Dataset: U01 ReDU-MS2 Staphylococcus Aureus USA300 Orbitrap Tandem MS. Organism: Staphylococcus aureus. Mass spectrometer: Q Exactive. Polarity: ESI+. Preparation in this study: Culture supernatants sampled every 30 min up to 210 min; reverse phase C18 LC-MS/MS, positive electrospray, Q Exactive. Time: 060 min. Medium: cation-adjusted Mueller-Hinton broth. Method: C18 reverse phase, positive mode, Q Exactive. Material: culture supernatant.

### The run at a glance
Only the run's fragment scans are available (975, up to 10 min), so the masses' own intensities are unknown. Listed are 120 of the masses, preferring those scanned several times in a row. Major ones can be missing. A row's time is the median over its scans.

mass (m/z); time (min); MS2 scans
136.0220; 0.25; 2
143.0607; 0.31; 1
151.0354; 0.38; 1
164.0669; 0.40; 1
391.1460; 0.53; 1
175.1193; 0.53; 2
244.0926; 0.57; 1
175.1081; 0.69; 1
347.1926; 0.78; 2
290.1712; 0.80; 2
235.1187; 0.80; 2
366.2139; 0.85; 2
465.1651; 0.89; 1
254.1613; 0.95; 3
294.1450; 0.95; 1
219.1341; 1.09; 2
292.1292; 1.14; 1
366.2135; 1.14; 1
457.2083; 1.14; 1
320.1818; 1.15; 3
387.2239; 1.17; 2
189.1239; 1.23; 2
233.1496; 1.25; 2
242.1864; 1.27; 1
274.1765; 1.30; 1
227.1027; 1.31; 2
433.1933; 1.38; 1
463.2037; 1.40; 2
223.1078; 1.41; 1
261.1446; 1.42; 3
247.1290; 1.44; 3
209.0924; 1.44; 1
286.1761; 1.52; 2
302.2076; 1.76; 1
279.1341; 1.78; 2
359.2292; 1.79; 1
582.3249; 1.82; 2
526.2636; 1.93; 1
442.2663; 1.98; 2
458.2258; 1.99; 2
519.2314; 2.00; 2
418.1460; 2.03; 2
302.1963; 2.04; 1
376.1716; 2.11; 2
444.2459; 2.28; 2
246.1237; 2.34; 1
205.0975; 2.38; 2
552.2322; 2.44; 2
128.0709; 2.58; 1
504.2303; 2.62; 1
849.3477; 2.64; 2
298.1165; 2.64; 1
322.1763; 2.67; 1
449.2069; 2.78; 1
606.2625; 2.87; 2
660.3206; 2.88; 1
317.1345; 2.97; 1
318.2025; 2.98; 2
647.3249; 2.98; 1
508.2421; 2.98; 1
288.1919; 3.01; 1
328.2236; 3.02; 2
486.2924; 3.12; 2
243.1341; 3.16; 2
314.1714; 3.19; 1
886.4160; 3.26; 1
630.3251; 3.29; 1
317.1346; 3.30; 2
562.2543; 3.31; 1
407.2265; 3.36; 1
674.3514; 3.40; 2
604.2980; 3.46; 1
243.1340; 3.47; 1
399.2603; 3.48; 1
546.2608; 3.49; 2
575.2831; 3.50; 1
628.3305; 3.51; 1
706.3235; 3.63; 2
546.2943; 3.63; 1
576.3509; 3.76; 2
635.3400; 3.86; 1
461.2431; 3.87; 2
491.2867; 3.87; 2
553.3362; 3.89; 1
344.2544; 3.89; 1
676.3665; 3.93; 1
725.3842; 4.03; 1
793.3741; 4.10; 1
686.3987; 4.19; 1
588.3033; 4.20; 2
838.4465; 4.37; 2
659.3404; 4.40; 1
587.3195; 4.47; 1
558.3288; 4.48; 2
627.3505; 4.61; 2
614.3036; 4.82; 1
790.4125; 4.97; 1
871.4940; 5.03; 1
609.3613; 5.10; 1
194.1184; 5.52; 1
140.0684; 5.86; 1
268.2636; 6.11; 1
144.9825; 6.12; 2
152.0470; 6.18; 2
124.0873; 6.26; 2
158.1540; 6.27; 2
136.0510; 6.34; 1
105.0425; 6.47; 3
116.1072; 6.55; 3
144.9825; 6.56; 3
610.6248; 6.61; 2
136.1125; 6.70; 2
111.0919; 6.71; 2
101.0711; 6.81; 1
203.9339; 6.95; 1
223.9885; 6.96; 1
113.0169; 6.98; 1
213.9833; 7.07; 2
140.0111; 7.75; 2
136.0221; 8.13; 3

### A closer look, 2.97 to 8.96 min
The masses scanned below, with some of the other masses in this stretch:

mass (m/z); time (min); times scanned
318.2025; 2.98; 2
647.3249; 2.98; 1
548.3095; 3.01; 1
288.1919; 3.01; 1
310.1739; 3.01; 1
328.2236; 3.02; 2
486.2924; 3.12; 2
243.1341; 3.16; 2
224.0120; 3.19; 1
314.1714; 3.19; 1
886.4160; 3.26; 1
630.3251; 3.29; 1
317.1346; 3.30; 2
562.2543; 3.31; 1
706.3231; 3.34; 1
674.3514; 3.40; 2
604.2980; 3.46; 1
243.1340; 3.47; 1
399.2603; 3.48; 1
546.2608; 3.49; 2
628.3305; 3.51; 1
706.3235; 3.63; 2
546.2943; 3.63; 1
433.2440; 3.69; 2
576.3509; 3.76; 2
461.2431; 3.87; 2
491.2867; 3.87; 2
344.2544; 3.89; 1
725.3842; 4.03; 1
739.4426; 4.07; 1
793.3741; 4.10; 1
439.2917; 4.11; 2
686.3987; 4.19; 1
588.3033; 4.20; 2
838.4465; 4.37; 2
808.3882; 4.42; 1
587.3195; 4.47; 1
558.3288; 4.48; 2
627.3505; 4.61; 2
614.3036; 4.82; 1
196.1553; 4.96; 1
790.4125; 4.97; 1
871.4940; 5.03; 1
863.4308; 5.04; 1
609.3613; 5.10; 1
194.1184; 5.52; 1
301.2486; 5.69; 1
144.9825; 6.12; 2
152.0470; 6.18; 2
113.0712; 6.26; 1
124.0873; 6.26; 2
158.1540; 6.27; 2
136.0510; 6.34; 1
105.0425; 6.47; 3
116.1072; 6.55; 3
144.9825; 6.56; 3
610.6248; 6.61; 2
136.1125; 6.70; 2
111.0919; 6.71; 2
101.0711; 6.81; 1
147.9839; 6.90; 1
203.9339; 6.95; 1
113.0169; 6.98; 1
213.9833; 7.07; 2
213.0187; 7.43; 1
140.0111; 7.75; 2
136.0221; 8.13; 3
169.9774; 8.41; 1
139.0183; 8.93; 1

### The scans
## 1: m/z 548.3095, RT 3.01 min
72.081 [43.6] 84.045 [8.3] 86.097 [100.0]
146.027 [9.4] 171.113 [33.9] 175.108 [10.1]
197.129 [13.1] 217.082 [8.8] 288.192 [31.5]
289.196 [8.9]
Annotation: Small ions: 171.113 C8H15N2O2+, 86.097 C5H12N+, 84.045 C4H6NO+, 72.081 C4H10N+. Commonly read as 86.097 (leucine or isoleucine immonium), though other structures fit.

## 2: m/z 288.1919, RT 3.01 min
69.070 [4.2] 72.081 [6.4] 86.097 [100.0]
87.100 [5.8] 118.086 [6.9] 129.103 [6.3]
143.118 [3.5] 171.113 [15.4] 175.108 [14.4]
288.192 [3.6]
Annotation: [M+H]+ of C13H25N3O4; a weak lead is Ile-Gly-Val, CCC(C)C(N)C(=O)NCC(=O)NC(C(=O)O)C(C)C or something close to it. (p = 0.52). Class: Polypeptides.
Peaks: 69.070 C5H9+; 72.081 C4H10N+; 86.097 C5H12N+; 118.086 C5H12NO2+ (C8H14N2O2 lost); 129.103 C6H13N2O+ (C7H13NO3 lost); 171.113 C8H15N2O2+ (C5H11NO2 lost); 175.108 C7H15N2O3+ (C6H11NO lost); 288.192 precursor
Ranked candidates for C13H25N3O4 [M+H]+: Ile-Gly-Val, CCC(C)C(N)C(=O)NCC(=O)NC(C(=O)O)C(C)C (0.35); Leu-Gly-Val, CC(C)CC(N)C(=O)NCC(=O)NC(C(=O)O)C(C)C (0.06); other (0.59)

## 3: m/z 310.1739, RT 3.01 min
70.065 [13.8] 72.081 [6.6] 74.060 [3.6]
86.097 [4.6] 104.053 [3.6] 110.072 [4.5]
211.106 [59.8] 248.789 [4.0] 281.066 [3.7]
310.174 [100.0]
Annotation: Comes out with scan 2, and together they fit one molecule, C13H25N3O4, as [M+H]+ there and [M+Na]+ here. So this ion is probably C13H25N3NaO4+.
Peaks: 70.065 C4H8N+; 72.081 C4H10N+; 74.060 C3H8NO+; 86.097 C5H12N+; 110.072 C5H8N3+; 211.106 C8H16N2NaO3+ (C5H9NO lost); 310.174 precursor
Ranked candidates for C13H25N3O4 [M+Na]+: Val-Val-Ala, CC(NC(=O)C(NC(=O)C(N)C(C)C)C(C)C)C(=O)O (0.05); Val-Ala-Val, CC(NC(=O)C(N)C(C)C)C(=O)NC(C(=O)O)C(C)C (0.03); Val-Ile-Gly, CCC(C)C(NC(=O)C(N)C(C)C)C(=O)NCC(=O)O (0.03); other (0.89)

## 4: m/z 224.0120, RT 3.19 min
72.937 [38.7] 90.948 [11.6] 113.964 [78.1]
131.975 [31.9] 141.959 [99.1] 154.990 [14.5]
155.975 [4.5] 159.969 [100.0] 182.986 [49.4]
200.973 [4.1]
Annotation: Likely inorganic or metal-containing ion. (p = 0.80)

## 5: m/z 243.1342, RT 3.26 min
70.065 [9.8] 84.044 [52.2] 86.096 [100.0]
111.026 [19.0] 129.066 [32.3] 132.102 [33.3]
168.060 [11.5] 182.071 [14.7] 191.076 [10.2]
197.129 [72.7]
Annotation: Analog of Pyroglutamylvaline (CC(C)C(NC(=O)C1CCC(=O)N1)C(=O)O); mass difference +14.0157, +CH2. So [M+H]+ of C11H18N2O4. Treat the relationship as a lead only.
Peaks: 70.065 C4H8N+ (C7H11NO4 lost); 84.044 C4H6NO+ (C7H13NO3 lost); 86.096 C5H12N+ (C6H7NO4 lost); 129.066 C5H9N2O2+ (C6H10O2 lost); 132.102 C6H14NO2+ (C5H5NO2 lost); 197.129 C10H17N2O2+ (CH2O2 lost)

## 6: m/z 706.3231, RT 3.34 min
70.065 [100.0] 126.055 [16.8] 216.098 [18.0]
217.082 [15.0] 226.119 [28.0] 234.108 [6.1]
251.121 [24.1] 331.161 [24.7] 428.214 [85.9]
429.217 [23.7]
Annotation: C32H48N7O9S+; most likely C32H47N7O9S as [M+H]+. No structure assigned. (p = 0.94). Class: Polypeptides.
Peaks: 70.065 C4H8N+; 126.055 C6H8NO2+; 216.098 C8H14N3O4+; 217.082 C8H13N2O5+; 226.119 C10H16N3O3+; 234.108 C8H16N3O5+; 251.121 C13H19N2OS+; 428.214 C18H30N5O7+
Ranked candidates for C32H47N7O9S [M+H]+: CSCCC(N)C(=O)NC(Cc1ccccc1)C(=O)N1CCCC1C(=O)N1CCCC1C(=O)NC(CCC(N)=O)C(=O)NC(CO)C(=O)O (in silico) (0.18); other (0.82)

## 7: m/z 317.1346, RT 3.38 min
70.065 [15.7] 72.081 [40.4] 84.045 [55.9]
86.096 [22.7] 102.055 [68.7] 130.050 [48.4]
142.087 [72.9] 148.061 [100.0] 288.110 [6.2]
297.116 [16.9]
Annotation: C13H21N2O7+; most likely C13H20N2O7 as [M+H]+. No structure assigned. (p = 0.97). Class: Carboxylic acids and derivatives.
Peaks: 70.065 C4H8N+; 72.081 C4H10N+; 84.045 C4H6NO+; 86.096 C5H12N+; 102.055 C4H8NO2+; 130.050 C5H8NO3+ (C8H13NO4 lost); 142.087 C7H12NO2+ (C6H9NO5 lost); 148.061 C5H10NO4+ (C8H11NO3 lost)
Ranked candidates for C13H20N2O7 [M+H]+: CC(=O)C(=O)NC(C(=O)NC(CCC(=O)O)C(=O)O)C(C)C (in silico) (0.12); other (0.88)

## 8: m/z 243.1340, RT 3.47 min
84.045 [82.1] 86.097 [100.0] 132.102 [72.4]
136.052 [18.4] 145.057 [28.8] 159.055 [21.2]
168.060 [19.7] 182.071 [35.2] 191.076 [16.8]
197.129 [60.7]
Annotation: Composition C11H19N2O4+; not identified further. (p = 1.00). Class: Carboxylic acids and derivatives.
Peaks: 84.045 C4H6NO+ (C7H13NO3 lost); 86.097 C5H12N+ (C6H7NO4 lost); 132.102 C6H14NO2+ (C5H5NO2 lost); 136.052 C8H8O2+•; 159.055 C9H7N2O+; 197.129 C10H17N2O2+ (CH2O2 lost)

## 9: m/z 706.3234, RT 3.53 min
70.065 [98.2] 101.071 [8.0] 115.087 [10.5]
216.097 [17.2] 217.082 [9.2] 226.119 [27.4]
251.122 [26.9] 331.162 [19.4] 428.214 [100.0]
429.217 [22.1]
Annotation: C32H48N7O9S+; most likely C32H47N7O9S as [M+H]+. No structure assigned. (p = 0.91). Class: Polypeptides.
Peaks: 70.065 C4H8N+; 101.071 C4H9N2O+; 115.087 C5H11N2O+; 216.097 C8H14N3O4+; 217.082 C8H13N2O5+; 226.119 C10H16N3O3+; 251.122 C13H19N2OS+; 331.162 C13H23N4O6+
Ranked candidates for C32H47N7O9S [M+H]+: CSCCC(N)C(=O)NC(Cc1ccccc1)C(=O)N1CCCC1C(=O)N1CCCC1C(=O)NC(CCC(N)=O)C(=O)NC(CO)C(=O)O (in silico) (0.19); other (0.81)

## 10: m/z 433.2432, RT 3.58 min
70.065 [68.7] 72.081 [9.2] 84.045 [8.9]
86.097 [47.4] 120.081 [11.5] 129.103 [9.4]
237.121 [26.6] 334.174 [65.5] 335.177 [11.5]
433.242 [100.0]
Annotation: C20H34N4NaO5+; most likely C20H34N4O5 as [M+Na]+. No structure assigned. This ion alone may not settle the call. (p = 0.92).
Peaks: 70.065 C4H8N+; 72.081 C4H10N+; 84.045 C4H6NO+; 86.097 C5H12N+; 120.081 C8H10N+; 129.103 C6H13N2O+; 237.121 C10H18N2NaO3+ (C10H16N2O2 lost); 334.174 C15H25N3NaO4+ (C5H9NO lost); 433.242 precursor

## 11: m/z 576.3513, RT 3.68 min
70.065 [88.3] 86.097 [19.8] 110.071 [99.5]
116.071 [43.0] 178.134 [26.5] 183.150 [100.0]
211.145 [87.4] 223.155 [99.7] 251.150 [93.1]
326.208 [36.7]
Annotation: C28H46N7O6+; most likely C28H45N7O6 as [M+H]+. No structure assigned. (p = 0.99). Class: Polypeptides.
Peaks: 70.065 C4H8N+; 86.097 C5H12N+; 110.071 C5H8N3+; 116.071 C5H10NO2+; 178.134 C10H16N3+; 183.150 C10H19N2O+; 211.145 C11H19N2O2+; 223.155 C11H19N4O+; 326.208 C16H28N3O4+

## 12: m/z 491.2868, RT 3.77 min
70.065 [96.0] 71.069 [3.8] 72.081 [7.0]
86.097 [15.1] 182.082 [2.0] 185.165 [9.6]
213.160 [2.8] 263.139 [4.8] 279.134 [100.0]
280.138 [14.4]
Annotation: C25H39N4O6+; most likely C25H38N4O6 as [M+H]+. No structure assigned. (p = 0.99).
Peaks: 70.065 C4H8N+; 72.081 C4H10N+; 86.097 C5H12N+; 185.165 C10H21N2O+; 263.139 C14H19N2O3+; 279.134 C14H19N2O4+
Ranked candidates for C25H38N4O6 [M+H]+: CCC(C)C(N)C(=O)NC(C(=O)N1CCCC1C(=O)NC(Cc1ccc(O)cc1)C(=O)O)C(C)C (in silico) (0.08); CCC(C)C(NC(=O)C(N)C(C)C)C(=O)N1CCCC1C(=O)NC(Cc1ccc(O)cc1)C(=O)O (in silico) (0.03); other (0.89)

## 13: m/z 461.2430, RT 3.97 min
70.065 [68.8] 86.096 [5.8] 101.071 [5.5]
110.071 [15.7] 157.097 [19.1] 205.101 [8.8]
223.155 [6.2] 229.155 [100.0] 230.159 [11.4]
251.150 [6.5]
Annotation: Composition C20H37N4O6S+; not identified further. (p = 1.00). Class: Carboxylic acids and derivatives.
Peaks: 70.065 C4H8N+; 86.096 C5H12N+; 101.071 C4H9N2O+; 110.071 C5H8N3+; 157.097 C7H13N2O2+; 229.155 C11H21N2O3+

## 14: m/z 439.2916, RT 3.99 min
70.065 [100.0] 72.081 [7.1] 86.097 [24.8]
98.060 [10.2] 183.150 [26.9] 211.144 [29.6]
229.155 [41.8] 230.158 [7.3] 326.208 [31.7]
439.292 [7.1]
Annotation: C22H39N4O5+; most likely C22H38N4O5 as [M+H]+. No structure assigned. (p = 0.99). Class: Polypeptides.
Peaks: 70.065 C4H8N+; 72.081 C4H10N+; 86.097 C5H12N+; 98.060 C5H8NO+; 183.150 C10H19N2O+; 211.144 C11H19N2O2+; 229.155 C11H21N2O3+; 326.208 C16H28N3O4+ (C6H11NO lost); 439.292 precursor
Ranked candidates for C22H38N4O5 [M+H]+: CC(C)CC(N)C(=O)N1CCCC1C(=O)N1CCCC1C(=O)NC(CC(C)C)C(=O)O (0.04); CCC(C)C(NC(=O)C1CCCN1C(=O)C1CCCN1C(=O)C(N)CC(C)C)C(=O)O (in silico) (0.04); CCC(C)C(N)C(=O)N1CCCC1C(=O)N1CCCC1C(=O)NC(C(=O)O)C(C)CC (in silico) (0.03); CCC(C)C(N)C(=O)N1CCCC1C(=O)N1CCCC1C(=O)NC(CC(C)C)C(=O)O (in silico) (0.03); other (0.86)

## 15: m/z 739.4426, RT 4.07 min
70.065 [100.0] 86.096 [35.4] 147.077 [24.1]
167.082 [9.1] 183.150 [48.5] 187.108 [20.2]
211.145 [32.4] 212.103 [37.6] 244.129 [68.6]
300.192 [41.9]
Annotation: Small ions: 167.082 C8H11N2O2+, 147.077 C5H11N2O3+, 86.096 C5H12N+, 70.065 C4H8N+. Commonly read as 86.096 (leucine or isoleucine immonium), 70.065 (proline immonium), though other structures fit.

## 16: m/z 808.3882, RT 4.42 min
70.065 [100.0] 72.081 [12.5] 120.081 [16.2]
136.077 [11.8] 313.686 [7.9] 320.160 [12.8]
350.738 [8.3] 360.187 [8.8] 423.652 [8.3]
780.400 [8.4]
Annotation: Best ion formula, uncertain: C40H54N7O11+. (p = 0.80).
Peaks: 70.065 C4H8N+; 72.081 C4H10N+; 120.081 C8H10N+; 136.077 C8H10NO+; 320.160 C14H20N6O3+•; 360.187 C13H30NO10+

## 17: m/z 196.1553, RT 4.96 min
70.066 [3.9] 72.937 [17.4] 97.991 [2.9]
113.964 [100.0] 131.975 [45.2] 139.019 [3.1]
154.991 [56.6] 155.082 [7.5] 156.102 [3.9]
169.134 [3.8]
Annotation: Likely inorganic or metal-containing ion. (p = 0.80)

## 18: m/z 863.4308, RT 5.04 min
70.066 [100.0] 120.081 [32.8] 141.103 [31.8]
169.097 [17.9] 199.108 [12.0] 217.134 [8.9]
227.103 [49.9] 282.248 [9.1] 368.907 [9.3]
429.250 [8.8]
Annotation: Best ion formula, uncertain: C43H59N8O11+. (p = 0.53).
Peaks: 70.066 C4H8N+; 120.081 C8H10N+; 141.103 C7H13N2O+; 169.097 C8H13N2O2+; 199.108 C9H15N2O3+; 217.134 C13H17N2O+; 227.103 C10H15N2O4+

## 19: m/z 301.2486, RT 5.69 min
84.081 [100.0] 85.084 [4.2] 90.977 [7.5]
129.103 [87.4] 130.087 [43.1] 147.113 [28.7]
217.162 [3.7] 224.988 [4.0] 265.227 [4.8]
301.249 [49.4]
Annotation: Tentatively Lys-C10:0, CCCCCCCCCC(=O)NC(CCCCN)C(=O)O (C16H32N2O3, [M+H]+). (p = 0.64). Class: Carboxylic acids and derivatives.
Peaks: 84.081 C5H10N+; 129.103 C6H13N2O+ (C10H20O2 lost); 130.087 C6H12NO2+ (C10H21NO lost); 147.113 C6H15N2O2+ (C10H18O lost); 265.227 C16H29N2O+ (2 H2O lost); 301.249 precursor
Ranked candidates for C16H32N2O3 [M+H]+: Lys-C10:0, CCCCCCCCCC(=O)NC(CCCCN)C(=O)O (0.64); other (0.36)

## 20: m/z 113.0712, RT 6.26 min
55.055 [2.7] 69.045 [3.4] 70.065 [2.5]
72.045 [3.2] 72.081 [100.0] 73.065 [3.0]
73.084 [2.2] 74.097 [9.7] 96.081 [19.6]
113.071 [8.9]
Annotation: Best ion formula, uncertain: C5H9N2O+. The call may need more than this one scan. Some main peaks are unassigned, so the spectrum may be mixed.

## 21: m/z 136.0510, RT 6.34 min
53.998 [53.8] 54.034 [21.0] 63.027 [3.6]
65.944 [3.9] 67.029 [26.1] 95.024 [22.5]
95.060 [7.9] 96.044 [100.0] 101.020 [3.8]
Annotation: C6H6N3O+; most likely C6H5N3O as [M+H]+. No structure assigned. (p = 0.71).
Peaks: 53.998 C2NO+ (C4H6N2 lost); 54.034 C3H4N+ (C3H2N2O lost); 67.029 C3H3N2+ (C3H3NO lost); 95.024 C4H3N2O+ (C2H3N lost); 96.044 C5H6NO+ (CN2 lost)

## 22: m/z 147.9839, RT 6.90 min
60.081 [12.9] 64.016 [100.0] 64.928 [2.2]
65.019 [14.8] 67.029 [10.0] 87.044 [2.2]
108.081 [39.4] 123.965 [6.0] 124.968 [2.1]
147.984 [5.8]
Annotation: No confident match or formula.

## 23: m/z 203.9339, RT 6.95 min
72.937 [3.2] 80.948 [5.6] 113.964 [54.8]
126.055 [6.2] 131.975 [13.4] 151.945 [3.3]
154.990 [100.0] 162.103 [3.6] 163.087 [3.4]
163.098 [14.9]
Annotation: Unassigned.

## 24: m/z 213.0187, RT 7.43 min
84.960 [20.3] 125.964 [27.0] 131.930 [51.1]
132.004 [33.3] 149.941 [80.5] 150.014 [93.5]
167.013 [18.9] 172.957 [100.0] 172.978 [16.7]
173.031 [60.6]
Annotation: Mass differences fit CH2O2 to 167.013.

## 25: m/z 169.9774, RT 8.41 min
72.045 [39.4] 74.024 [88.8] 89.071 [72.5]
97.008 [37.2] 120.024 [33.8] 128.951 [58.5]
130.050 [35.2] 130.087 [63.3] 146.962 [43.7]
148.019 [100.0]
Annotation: Small ions: 74.024 C2H4NO2+.

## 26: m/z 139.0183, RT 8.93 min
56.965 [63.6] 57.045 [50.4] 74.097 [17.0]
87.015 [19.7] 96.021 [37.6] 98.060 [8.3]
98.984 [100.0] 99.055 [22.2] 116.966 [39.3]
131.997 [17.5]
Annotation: Small ions: 57.045 C2H5N2+.

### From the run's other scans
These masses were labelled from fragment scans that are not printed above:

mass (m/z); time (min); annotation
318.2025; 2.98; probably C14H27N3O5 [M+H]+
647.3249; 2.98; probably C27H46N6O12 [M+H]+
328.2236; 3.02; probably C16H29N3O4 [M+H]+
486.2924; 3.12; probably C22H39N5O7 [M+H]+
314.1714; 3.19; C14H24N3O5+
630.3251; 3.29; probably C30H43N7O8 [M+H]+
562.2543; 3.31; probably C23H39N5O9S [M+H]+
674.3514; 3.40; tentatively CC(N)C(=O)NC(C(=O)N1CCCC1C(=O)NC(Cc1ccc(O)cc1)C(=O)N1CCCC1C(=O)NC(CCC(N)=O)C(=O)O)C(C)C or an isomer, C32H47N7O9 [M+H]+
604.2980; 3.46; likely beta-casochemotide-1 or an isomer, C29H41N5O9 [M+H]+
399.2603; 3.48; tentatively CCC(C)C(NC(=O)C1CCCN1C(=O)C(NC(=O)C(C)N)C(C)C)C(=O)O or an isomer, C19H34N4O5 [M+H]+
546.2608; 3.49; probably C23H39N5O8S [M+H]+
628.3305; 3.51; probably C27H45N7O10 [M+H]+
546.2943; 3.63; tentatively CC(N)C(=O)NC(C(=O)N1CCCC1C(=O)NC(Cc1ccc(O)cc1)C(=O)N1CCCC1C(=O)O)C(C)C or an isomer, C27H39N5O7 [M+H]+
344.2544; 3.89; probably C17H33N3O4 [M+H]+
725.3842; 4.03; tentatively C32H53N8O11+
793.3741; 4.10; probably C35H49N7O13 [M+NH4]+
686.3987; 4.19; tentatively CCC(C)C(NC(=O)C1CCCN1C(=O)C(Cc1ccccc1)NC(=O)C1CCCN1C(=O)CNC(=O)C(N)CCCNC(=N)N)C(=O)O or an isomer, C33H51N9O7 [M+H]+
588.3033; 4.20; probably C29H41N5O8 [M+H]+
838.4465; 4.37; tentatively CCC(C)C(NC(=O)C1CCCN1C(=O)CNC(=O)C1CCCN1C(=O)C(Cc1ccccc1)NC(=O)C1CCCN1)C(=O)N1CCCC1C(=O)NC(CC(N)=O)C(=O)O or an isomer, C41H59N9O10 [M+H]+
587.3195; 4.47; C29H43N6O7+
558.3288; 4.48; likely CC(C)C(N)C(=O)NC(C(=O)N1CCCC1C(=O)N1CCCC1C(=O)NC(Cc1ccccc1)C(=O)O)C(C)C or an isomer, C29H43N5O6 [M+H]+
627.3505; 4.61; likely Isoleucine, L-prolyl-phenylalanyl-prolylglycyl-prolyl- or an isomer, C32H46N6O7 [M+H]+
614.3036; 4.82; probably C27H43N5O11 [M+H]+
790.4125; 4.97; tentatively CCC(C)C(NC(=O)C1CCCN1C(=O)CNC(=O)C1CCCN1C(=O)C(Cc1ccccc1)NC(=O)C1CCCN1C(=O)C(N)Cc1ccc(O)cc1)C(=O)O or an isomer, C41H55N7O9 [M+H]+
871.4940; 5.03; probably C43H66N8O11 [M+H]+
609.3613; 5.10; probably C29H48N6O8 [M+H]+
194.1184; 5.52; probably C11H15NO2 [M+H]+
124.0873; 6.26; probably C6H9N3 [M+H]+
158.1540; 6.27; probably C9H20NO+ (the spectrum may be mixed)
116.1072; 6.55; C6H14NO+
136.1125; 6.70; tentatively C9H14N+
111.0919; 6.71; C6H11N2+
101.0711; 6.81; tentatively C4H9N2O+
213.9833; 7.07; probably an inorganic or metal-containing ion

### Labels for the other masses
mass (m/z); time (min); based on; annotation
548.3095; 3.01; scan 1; no label
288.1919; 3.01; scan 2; tentatively Ile-Gly-Val or an isomer, C13H25N3O4 [M+H]+
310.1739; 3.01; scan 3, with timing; probably [M+Na]+ of the molecule that gives 288.1919 (tentatively Ile-Gly-Val or an isomer)
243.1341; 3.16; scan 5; probably C11H18N2O4 [M+H]+
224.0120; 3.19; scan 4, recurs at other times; probably an inorganic or metal-containing ion (perhaps background, or a peak's tail)
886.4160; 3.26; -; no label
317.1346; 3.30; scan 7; probably C13H20N2O7 [M+H]+
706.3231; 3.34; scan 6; probably C32H47N7O9S [M+H]+
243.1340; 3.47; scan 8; C11H19N2O4+
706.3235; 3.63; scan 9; probably C32H47N7O9S [M+H]+
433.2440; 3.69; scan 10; probably C20H34N4O5 [M+Na]+
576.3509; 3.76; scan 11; probably C28H45N7O6 [M+H]+
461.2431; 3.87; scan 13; C20H37N4O6S+
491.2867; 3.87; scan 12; probably C25H38N4O6 [M+H]+
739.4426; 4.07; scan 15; no label
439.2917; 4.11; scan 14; probably C22H38N4O5 [M+H]+
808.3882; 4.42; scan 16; tentatively C40H54N7O11+
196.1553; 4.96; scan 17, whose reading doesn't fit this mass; no label
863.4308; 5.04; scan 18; tentatively C43H59N8O11+
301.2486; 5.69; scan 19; tentatively Lys-C10:0, C16H32N2O3 [M+H]+
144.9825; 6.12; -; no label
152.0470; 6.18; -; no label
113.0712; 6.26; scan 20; tentatively C5H9N2O+ (the spectrum may be mixed)
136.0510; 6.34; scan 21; probably C6H5N3O [M+H]+
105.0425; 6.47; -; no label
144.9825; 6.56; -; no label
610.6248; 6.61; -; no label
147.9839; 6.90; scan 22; no label
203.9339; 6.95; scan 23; no label
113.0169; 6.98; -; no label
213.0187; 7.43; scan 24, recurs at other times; no label (perhaps background, or a peak's tail)
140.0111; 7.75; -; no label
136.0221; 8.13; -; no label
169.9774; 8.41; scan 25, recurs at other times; no label (perhaps background, or a peak's tail)
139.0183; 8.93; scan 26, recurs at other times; no label (perhaps background, or a peak's tail)

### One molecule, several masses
- At 3.01 min, 2 masses probably come from one molecule, tentatively Ile-Gly-Val or an isomer (C13H25N3O4): 288.1919 [M+H]+ and 310.1739 [M+Na]+.